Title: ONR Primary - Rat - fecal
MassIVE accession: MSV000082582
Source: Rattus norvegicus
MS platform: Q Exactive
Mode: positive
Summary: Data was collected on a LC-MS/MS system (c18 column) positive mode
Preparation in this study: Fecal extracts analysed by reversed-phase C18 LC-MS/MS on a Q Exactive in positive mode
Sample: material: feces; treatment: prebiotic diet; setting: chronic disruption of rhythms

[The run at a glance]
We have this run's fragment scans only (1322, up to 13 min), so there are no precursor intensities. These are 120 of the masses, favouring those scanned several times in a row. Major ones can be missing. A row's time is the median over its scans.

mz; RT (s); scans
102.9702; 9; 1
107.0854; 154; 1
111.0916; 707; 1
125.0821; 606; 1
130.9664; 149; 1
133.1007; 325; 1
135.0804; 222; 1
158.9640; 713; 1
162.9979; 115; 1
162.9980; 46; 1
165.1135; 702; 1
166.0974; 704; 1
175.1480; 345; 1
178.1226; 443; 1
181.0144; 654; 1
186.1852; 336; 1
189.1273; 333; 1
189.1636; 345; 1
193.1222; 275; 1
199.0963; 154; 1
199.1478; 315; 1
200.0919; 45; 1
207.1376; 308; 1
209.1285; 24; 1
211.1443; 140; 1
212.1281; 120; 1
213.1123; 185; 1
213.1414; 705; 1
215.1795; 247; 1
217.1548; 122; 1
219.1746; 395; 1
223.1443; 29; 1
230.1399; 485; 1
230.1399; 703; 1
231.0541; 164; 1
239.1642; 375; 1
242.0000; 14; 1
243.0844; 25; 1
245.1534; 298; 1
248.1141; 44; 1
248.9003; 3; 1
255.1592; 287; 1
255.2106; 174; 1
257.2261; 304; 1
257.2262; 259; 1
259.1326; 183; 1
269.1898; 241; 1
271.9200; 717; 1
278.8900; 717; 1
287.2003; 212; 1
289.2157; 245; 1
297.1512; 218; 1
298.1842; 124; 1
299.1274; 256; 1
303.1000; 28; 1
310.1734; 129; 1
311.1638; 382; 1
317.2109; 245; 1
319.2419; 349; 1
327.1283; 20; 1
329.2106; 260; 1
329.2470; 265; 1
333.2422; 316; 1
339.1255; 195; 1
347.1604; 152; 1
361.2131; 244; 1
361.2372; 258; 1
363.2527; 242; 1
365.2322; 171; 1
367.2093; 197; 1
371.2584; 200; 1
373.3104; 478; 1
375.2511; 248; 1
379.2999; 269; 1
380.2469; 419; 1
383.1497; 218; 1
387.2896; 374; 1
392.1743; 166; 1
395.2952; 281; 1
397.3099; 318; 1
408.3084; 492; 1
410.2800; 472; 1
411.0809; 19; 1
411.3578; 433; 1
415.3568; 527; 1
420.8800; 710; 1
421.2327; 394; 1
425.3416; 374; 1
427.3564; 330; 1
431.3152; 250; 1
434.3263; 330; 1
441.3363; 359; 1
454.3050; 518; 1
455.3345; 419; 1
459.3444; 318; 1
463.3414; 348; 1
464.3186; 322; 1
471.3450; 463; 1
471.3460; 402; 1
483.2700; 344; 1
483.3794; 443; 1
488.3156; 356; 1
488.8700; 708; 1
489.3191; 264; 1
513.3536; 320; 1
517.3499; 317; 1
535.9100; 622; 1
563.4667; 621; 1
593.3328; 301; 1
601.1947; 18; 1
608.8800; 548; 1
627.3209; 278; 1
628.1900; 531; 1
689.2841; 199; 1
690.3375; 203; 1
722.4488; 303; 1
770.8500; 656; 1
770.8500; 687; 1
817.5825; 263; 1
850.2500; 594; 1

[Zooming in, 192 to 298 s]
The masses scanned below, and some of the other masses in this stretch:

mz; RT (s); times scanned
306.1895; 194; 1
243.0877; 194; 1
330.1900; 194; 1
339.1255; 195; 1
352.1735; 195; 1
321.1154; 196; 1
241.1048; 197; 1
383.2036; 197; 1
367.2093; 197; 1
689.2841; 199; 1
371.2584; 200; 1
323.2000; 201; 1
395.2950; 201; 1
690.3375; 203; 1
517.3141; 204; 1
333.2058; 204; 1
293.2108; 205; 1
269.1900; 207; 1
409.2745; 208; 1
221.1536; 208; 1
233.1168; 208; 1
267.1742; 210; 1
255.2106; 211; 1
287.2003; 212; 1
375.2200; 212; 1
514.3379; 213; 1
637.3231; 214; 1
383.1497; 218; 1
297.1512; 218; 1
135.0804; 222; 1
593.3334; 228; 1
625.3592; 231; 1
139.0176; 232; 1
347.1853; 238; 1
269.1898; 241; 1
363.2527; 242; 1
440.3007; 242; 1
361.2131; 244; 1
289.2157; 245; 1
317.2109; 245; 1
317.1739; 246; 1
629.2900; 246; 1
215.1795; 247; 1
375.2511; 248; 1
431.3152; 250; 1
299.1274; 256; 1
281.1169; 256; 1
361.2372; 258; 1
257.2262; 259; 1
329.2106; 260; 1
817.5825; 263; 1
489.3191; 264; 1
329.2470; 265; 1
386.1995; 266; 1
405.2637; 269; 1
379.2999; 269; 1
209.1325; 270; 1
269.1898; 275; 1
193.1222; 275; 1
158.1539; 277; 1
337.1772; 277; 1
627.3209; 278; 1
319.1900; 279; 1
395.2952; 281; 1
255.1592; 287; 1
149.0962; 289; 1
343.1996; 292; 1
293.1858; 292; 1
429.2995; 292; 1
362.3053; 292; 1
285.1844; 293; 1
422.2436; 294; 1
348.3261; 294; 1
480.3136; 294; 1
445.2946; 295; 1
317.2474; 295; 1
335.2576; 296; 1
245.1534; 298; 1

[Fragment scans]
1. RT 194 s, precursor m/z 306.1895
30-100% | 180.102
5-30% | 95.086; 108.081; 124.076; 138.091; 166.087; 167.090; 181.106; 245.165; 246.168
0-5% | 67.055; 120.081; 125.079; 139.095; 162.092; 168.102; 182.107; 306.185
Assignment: Ion formula probably C17H25N2O3+. What was isolated is the M+1 isotope of that ion. (p = 0.75)

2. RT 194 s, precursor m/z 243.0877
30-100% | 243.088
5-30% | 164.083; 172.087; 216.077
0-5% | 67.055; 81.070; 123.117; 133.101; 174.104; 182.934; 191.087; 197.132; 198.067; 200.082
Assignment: [M+H]+ of C12H10N4O2, probably lumichrome, Cc1cc2nc3[nH]c(=O)[nH]c(=O)c3nc2cc1C. (p = 0.89). Class: Pteridines and derivatives.
Assigned peaks:
- 67.055 = C5H7+
- 172.087 = C10H10N3+
- 198.067 = C11H8N3O+
- 200.082 = C11H10N3O+
- 216.077 = C11H10N3O2+
- 243.088 = C12H11N4O2+ (precursor)
Structure candidates for C12H10N4O2 [M+H]+, most likely first:
- lumichrome, Cc1cc2nc3[nH]c(=O)[nH]c(=O)c3nc2cc1C, p=0.89
- other, p=0.11

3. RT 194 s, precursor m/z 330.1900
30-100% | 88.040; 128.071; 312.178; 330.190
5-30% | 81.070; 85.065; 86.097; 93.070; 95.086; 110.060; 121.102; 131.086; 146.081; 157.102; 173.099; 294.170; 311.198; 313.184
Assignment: Ion formula probably C16H28NO6+. Another ion of the same compound would help confirm this. (p = 0.50).
Assigned peaks:
- 81.070 = C6H9+
- 85.065 = C5H9O+
- 86.097 = C5H12N+
- 88.040 = C3H6NO2+
- 93.070 = C7H9+
- 95.086 = C7H11+
- 110.060 = C6H8NO+
- 121.102 = C9H13+
- 128.071 = C6H10NO2+
- 131.086 = C10H11+
- 146.081 = C6H12NO3+
- 157.102 = C12H13+
- 294.170 = C16H24NO4+
- 330.190 = C16H28NO6+ (precursor)

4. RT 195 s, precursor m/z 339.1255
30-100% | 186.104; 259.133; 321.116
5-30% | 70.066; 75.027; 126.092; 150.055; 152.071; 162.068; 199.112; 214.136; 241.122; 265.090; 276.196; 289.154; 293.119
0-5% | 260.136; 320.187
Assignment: Neutral losses: H2O to 321.116, CH2O2 to 293.119. Small ions: 126.092 C7H12NO+, 70.066 C4H8N+.

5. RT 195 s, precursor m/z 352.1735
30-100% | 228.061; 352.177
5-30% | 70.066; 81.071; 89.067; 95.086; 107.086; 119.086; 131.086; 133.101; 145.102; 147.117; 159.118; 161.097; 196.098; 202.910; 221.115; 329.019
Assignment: Small ions: 147.117 C11H15+, 145.102 C11H13+, 133.101 C10H13+, 131.086 C10H11+, 119.086 C9H11+, 107.086 C8H11+, 95.086 C7H11+, 81.071 C6H9+, 70.066 C4H8N+.

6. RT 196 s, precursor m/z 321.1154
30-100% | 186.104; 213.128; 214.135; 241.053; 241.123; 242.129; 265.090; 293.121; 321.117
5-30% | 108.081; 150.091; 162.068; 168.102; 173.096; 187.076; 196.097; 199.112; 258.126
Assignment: Neutral losses: CO to 293.121. Small ions: 108.081 C7H10N+. Formula candidates: C17H21O4S+, score 0.48.

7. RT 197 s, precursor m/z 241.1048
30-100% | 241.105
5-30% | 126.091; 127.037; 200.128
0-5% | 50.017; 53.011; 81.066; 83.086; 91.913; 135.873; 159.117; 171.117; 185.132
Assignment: Ion formula probably C10H18NaO5+. This scan alone may not settle the call.

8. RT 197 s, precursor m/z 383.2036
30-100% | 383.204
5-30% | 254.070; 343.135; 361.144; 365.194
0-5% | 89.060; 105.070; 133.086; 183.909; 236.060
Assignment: Ion formula probably C18H32NaO7+. This scan alone may not settle the call.

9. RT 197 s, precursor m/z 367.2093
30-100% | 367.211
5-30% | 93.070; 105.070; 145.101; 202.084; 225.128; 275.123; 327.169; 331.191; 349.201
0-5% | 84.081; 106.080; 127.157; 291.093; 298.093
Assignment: Small ions: 145.101 C11H13+, 105.070 C8H9+, 93.070 C7H9+, 84.081 C5H10N+.

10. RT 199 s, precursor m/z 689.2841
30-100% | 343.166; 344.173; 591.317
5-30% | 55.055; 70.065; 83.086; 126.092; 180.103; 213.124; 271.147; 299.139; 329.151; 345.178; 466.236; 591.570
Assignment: Small ions: 126.092 C7H12NO+, 83.086 C6H11+, 70.065 C4H8N+, 55.055 C4H7+.

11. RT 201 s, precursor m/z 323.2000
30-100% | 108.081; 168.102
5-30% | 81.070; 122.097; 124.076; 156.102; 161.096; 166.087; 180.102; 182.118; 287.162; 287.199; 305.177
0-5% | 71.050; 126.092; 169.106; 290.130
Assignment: Small ions: 122.097 C8H12N+, 108.081 C7H10N+, 81.070 C6H9+.

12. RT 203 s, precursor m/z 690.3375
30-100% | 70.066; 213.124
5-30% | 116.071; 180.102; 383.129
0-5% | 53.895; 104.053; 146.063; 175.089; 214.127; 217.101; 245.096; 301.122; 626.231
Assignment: Ion C30H52N5O11S+, likely [M+H]+ of C30H51N5O11S; structure open. This scan alone may not settle the call. (p = 0.84).
Assigned peaks:
- 70.066 = C4H8N+
- 116.071 = C5H10NO2+
- 180.102 = C10H14NO2+
- 213.124 = C10H17N2O3+
Structure candidates for C30H51N5O11S [M+H]+, most likely first:
- CSCCC(NCC(=O)C(O)C(O)C(O)CO)C(=O)NC(C)C(=O)NC(CC(C)C)C(=O)N1CCCC1C(=O)N1CCCC1C(=O)O (in silico), p=0.16
- other, p=0.84

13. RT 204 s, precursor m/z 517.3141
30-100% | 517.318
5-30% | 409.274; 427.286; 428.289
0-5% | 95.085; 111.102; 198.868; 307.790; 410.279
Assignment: Small ions: 95.085 C7H11+. Formula candidates: C28H46NaO7+, score 0.31.

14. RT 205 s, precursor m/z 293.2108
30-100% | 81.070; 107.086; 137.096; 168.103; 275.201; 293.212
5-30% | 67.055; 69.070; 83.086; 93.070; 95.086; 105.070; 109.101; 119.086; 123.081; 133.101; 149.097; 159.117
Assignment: Ion formula C18H29O3+; adduct and structure open. (p = 1.00). Class: Fatty Acyls.
Assigned peaks:
- 67.055 = C5H7+
- 69.070 = C5H9+
- 81.070 = C6H9+
- 83.086 = C6H11+
- 93.070 = C7H9+
- 95.086 = C7H11+
- 105.070 = C8H9+
- 107.086 = C8H11+
- 109.101 = C8H13+
- 119.086 = C9H11+
- 123.081 = C8H11O+
- 133.101 = C10H13+
- 137.096 = C9H13O+
- 149.097 = C10H13O+
- 159.117 = C12H15+
- 275.201 = C18H27O2+
- 293.212 = C18H29O3+ (precursor)

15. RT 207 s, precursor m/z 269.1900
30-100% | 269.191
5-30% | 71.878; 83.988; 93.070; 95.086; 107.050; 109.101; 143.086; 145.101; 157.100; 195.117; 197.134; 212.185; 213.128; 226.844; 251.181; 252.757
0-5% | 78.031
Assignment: Ion formula probably C19H25O+. (p = 0.88).
Assigned peaks:
- 93.070 = C7H9+
- 95.086 = C7H11+
- 107.050 = C7H7O+
- 109.101 = C8H13+
- 143.086 = C11H11+
- 145.101 = C11H13+
- 195.117 = C15H15+
- 197.134 = C15H17+
- 213.128 = C15H17O+
- 251.181 = C19H23+
- 269.191 = C19H25O+ (precursor)
Structure candidates, most likely first:
- 6-Dehydrotestosterone, CC12CCC(=O)C=C1C=CC1C2CCC2(C)C(O)CCC12 as [M+H-H2O]+, p=0.13
- CC12C=CC3=C4CCC(C=O)C=C4CCC3C1CCC2 as [M+H]+, p=0.10
- CC1CC=C2C3=C(CCC21)C1(C)CCC(=O)C=C1CC3 as [M+H]+, p=0.07
- other, p=0.70

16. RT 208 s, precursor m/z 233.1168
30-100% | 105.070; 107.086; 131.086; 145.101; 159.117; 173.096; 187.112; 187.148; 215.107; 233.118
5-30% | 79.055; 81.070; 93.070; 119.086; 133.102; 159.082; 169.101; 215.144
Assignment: Ion formula C14H17O3+; adduct and structure open. (p = 0.99).
Assigned peaks:
- 79.055 = C6H7+
- 81.070 = C6H9+
- 93.070 = C7H9+
- 105.070 = C8H9+
- 107.086 = C8H11+
- 119.086 = C9H11+
- 131.086 = C10H11+
- 133.102 = C10H13+
- 145.101 = C11H13+
- 159.117 = C12H15+
- 169.101 = C13H13+
- 173.096 = C12H13O+
- 187.112 = C13H15O+
- 215.107 = C14H15O2+
- 233.118 = C14H17O3+ (precursor)

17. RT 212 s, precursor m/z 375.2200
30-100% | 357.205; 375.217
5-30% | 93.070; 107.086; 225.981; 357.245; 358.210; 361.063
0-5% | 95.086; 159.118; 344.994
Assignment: Small ions: 107.086 C8H11+, 93.070 C7H9+.

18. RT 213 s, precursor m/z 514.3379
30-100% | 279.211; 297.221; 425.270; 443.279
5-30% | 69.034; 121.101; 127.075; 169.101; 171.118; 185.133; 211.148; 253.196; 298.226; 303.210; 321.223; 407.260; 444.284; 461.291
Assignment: Ion C27H48NO8+, likely [M+NH4]+ of C27H44O8; structure open. (p = 0.76).
Assigned peaks:
- 69.034 = C4H5O+
- 121.101 = C9H13+
- 127.075 = C7H11O2+
- 169.101 = C13H13+
- 171.118 = C13H15+
- 185.133 = C14H17+
- 211.148 = C16H19+
- 253.196 = C19H25+
- 279.211 = C21H27+
- 425.270 = C27H37O4+
- 443.279 = C27H39O5+
- 461.291 = C27H41O6+

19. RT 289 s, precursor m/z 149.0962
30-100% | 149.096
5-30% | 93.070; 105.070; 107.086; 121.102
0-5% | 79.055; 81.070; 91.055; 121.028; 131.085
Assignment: Ion formula C10H13O+; adduct and structure open. (p = 1.00).
Assigned peaks:
- 79.055 = C6H7+
- 81.070 = C6H9+
- 91.055 = C7H7+
- 93.070 = C7H9+
- 105.070 = C8H9+
- 107.086 = C8H11+
- 121.102 = C9H13+
- 131.085 = C10H11+
- 149.096 = C10H13O+ (precursor)

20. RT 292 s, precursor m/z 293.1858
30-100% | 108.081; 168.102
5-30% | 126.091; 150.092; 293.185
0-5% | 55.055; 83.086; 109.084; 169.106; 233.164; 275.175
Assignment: Ion formula C16H25N2O3+; adduct and structure open. (p = 0.98).
Assigned peaks:
- 83.086 = C6H11+
- 108.081 = C7H10N+
- 126.091 = C7H12NO+
- 150.092 = C9H12NO+
- 168.102 = C9H14NO2+
- 293.185 = C16H25N2O3+ (precursor)

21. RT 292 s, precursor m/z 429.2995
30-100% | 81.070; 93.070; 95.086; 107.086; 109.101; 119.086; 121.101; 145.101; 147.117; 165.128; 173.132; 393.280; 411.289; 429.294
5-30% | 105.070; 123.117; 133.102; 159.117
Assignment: Ion formula C27H41O4+; adduct and structure open. (p = 1.00).
Assigned peaks:
- 81.070 = C6H9+
- 93.070 = C7H9+
- 95.086 = C7H11+
- 105.070 = C8H9+
- 107.086 = C8H11+
- 109.101 = C8H13+
- 119.086 = C9H11+
- 121.101 = C9H13+
- 123.117 = C9H15+
- 133.102 = C10H13+
- 145.101 = C11H13+
- 147.117 = C11H15+
- 159.117 = C12H15+
- 165.128 = C11H17O+
- 173.132 = C13H17+
- 393.280 = C27H37O2+
- 411.289 = C27H39O3+

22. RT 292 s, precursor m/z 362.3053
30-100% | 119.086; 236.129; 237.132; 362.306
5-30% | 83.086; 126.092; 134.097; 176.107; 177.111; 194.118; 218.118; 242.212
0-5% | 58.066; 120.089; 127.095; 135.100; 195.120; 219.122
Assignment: Ion formula C23H40NO2+; adduct and structure open. (p = 0.98).
Assigned peaks:
- 83.086 = C6H11+
- 119.086 = C9H11+
- 126.092 = C7H12NO+
- 134.097 = C9H12N+
- 176.107 = C11H14NO+
- 194.118 = C11H16NO2+
- 242.212 = C14H28NO2+
- 362.306 = C23H40NO2+ (precursor)

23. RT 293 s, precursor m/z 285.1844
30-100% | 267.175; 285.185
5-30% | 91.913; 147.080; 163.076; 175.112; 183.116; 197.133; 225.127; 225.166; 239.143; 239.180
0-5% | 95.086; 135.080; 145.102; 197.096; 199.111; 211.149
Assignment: Ion formula C19H25O2+; adduct and structure open. (p = 1.00).
Assigned peaks:
- 95.086 = C7H11+
- 135.080 = C9H11O+
- 145.102 = C11H13+
- 147.080 = C10H11O+
- 163.076 = C10H11O2+
- 175.112 = C12H15O+
- 183.116 = C14H15+
- 197.096 = C14H13O+
- 197.133 = C15H17+
- 199.111 = C14H15O+
- 211.149 = C16H19+
- 225.127 = C16H17O+
- 239.143 = C17H19O+
- 239.180 = C18H23+
- 267.175 = C19H23O+
- 285.185 = C19H25O2+ (precursor)

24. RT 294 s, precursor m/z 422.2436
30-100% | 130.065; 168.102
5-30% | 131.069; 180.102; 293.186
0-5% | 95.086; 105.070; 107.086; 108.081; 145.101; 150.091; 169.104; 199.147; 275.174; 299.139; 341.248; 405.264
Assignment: Ion C25H32N3O3+, likely [M+H]+ of C25H31N3O3; structure open. (p = 0.90).
Assigned peaks:
- 130.065 = C9H8N+
- 168.102 = C9H14NO2+
- 180.102 = C10H14NO2+
- 293.186 = C16H25N2O3+

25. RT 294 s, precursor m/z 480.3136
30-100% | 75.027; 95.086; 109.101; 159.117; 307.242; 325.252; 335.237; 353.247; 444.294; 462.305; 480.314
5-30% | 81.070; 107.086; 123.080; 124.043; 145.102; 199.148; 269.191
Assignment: Ion C27H46NO4S+, likely [M+H]+ of C27H45NO4S; structure open. (p = 0.95). Class: Steroids and steroid derivatives.
Assigned peaks:
- 75.027 = C3H7S+
- 81.070 = C6H9+
- 95.086 = C7H11+
- 107.086 = C8H11+
- 109.101 = C8H13+
- 123.080 = C8H11O+
- 124.043 = C3H10NO2S+
- 145.102 = C11H13+
- 159.117 = C12H15+
- 199.148 = C15H19+
- 269.191 = C19H25O+
- 325.252 = C23H33O+
- 335.237 = C24H31O+
- 353.247 = C24H33O2+
- 444.294 = C27H42NO2S+
- 462.305 = C27H44NO3S+
- 480.314 = C27H46NO4S+ (precursor)
Structure candidates for C27H45NO4S [M+H]+, most likely first:
- CSCCNC(=O)C=CC(C)C1CCC2C3C(O)C(O)C4CC(O)CCC4(C)C3CCC12C (in silico), p=0.11
- CSCCNC(=O)CC=C(C)C1CCC2C3C(O)CC4CC(O)CCC4(C)C3CC(O)C12C (in silico), p=0.04
- other, p=0.85

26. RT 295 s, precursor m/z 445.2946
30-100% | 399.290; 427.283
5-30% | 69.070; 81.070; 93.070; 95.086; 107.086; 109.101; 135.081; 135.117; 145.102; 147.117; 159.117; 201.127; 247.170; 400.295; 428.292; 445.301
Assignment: Ion formula C27H41O5+; adduct and structure open. (p = 0.99).
Assigned peaks:
- 69.070 = C5H9+
- 81.070 = C6H9+
- 93.070 = C7H9+
- 95.086 = C7H11+
- 107.086 = C8H11+
- 109.101 = C8H13+
- 135.081 = C9H11O+
- 135.117 = C10H15+
- 145.102 = C11H13+
- 147.117 = C11H15+
- 159.117 = C12H15+
- 201.127 = C14H17O+
- 247.170 = C16H23O2+
- 399.290 = C26H39O3+
- 427.283 = C27H39O4+
- 428.292 = C27H40O4+•

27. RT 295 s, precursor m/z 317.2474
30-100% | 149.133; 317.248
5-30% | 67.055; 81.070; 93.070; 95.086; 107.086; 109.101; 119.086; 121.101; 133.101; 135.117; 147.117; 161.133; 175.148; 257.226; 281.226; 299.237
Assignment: Ion formula C21H33O2+; adduct and structure open. (p = 1.00). Class: Steroids and steroid derivatives.
Assigned peaks:
- 67.055 = C5H7+
- 81.070 = C6H9+
- 93.070 = C7H9+
- 95.086 = C7H11+
- 107.086 = C8H11+
- 109.101 = C8H13+
- 119.086 = C9H11+
- 121.101 = C9H13+
- 133.101 = C10H13+
- 135.117 = C10H15+
- 147.117 = C11H15+
- 149.133 = C11H17+
- 161.133 = C12H17+
- 175.148 = C13H19+
- 257.226 = C19H29+
- 281.226 = C21H29+
- 299.237 = C21H31O+
- 317.248 = C21H33O2+ (precursor)

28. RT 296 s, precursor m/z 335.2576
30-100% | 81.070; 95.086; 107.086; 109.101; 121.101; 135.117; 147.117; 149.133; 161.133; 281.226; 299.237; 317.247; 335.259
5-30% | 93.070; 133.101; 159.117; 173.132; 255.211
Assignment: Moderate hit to 11-Keto-pregnanediol, CC(O)C1CCC2C3CCC4CC(O)CCC4(C)C3C(=O)CC12C; C21H34O3 as [M+H]+. The formula is firmer than the structure. Compound class: Lipids and lipid-like molecules > Steroids and steroid derivatives.
Assigned peaks:
- 95.086 = C7H11+
- 107.086 = C8H11+
- 109.101 = C8H13+
- 121.101 = C9H13+
- 133.101 = C10H13+
- 135.117 = C10H15+
- 147.117 = C11H15+
- 149.133 = C11H17+
- 159.117 = C12H15+
- 161.133 = C12H17+
- 173.132 = C13H17+
- 255.211 = C19H27+
- 281.226 = C21H29+
- 299.237 = C21H31O+
- 317.247 = C21H33O2+
- 335.259 = C21H35O3+ (precursor)

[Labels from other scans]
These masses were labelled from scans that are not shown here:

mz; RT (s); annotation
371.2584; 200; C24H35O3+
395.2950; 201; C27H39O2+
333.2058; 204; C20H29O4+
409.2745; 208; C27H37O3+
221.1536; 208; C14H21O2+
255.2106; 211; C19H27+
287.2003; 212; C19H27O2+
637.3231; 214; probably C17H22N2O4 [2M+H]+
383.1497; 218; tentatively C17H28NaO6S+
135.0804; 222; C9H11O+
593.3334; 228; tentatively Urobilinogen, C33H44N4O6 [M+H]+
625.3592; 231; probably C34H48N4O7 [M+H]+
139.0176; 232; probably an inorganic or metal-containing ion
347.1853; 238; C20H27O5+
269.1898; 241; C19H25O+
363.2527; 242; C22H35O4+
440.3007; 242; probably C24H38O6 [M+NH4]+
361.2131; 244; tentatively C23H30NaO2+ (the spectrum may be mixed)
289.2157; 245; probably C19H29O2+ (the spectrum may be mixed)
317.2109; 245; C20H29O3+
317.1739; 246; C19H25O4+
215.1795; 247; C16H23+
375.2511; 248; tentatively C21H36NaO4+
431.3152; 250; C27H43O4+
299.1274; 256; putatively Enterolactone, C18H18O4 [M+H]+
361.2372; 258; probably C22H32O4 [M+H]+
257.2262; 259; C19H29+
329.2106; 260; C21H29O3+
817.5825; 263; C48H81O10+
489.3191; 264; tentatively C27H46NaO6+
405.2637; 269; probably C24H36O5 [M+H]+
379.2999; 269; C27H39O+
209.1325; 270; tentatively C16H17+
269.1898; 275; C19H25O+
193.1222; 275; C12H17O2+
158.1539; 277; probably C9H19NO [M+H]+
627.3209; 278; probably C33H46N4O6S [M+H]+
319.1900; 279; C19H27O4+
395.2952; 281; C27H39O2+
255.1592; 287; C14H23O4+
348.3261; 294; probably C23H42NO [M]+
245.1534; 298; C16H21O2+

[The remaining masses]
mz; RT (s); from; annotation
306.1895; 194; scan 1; perhaps an isotope peak of C17H25N2O3+
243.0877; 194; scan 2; likely lumichrome, C12H10N4O2 [M+H]+
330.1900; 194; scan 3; tentatively C16H28NO6+
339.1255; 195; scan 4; no label
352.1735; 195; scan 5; no label
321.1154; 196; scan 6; no label
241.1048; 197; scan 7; tentatively C10H18NaO5+
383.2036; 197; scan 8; tentatively C18H32NaO7+
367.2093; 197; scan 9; no label
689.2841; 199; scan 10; no label
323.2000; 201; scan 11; no label
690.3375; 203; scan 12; probably C30H51N5O11S [M+H]+
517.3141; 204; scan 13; no label
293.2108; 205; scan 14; C18H29O3+
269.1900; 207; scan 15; tentatively C19H25O+
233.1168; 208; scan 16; C14H17O3+
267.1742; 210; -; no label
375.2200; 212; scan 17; no label
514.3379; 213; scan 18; probably C27H44O8 [M+NH4]+
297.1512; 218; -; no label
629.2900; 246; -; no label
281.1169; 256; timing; probably [M+H-H2O]+ of the molecule that gives 299.1274 (putatively Enterolactone)
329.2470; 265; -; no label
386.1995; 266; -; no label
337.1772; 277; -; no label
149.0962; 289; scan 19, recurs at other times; C10H13O+ (perhaps background, or a peak's tail)
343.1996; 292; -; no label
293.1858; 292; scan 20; C16H25N2O3+
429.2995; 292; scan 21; C27H41O4+
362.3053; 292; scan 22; C23H40NO2+
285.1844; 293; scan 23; C19H25O2+
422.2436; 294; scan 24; probably C25H31N3O3 [M+H]+
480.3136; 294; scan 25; probably C27H45NO4S [M+H]+
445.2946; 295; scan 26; C27H41O5+
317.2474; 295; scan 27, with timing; probably [M+H-H2O]+ of the molecule that gives 335.2576 (tentatively 11-Keto-pregnanediol or an isomer)
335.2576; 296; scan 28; tentatively 11-Keto-pregnanediol or an isomer, C21H34O3 [M+H]+

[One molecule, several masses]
- At 256 s, 2 masses probably come from one molecule, putatively Enterolactone (C18H18O4): 299.1274 [M+H]+ and 281.1169 [M+H-H2O]+.
- At 296 s, 2 masses probably come from one molecule, tentatively 11-Keto-pregnanediol or an isomer (C21H34O3): 335.2576 [M+H]+ and 317.2474 [M+H-H2O]+.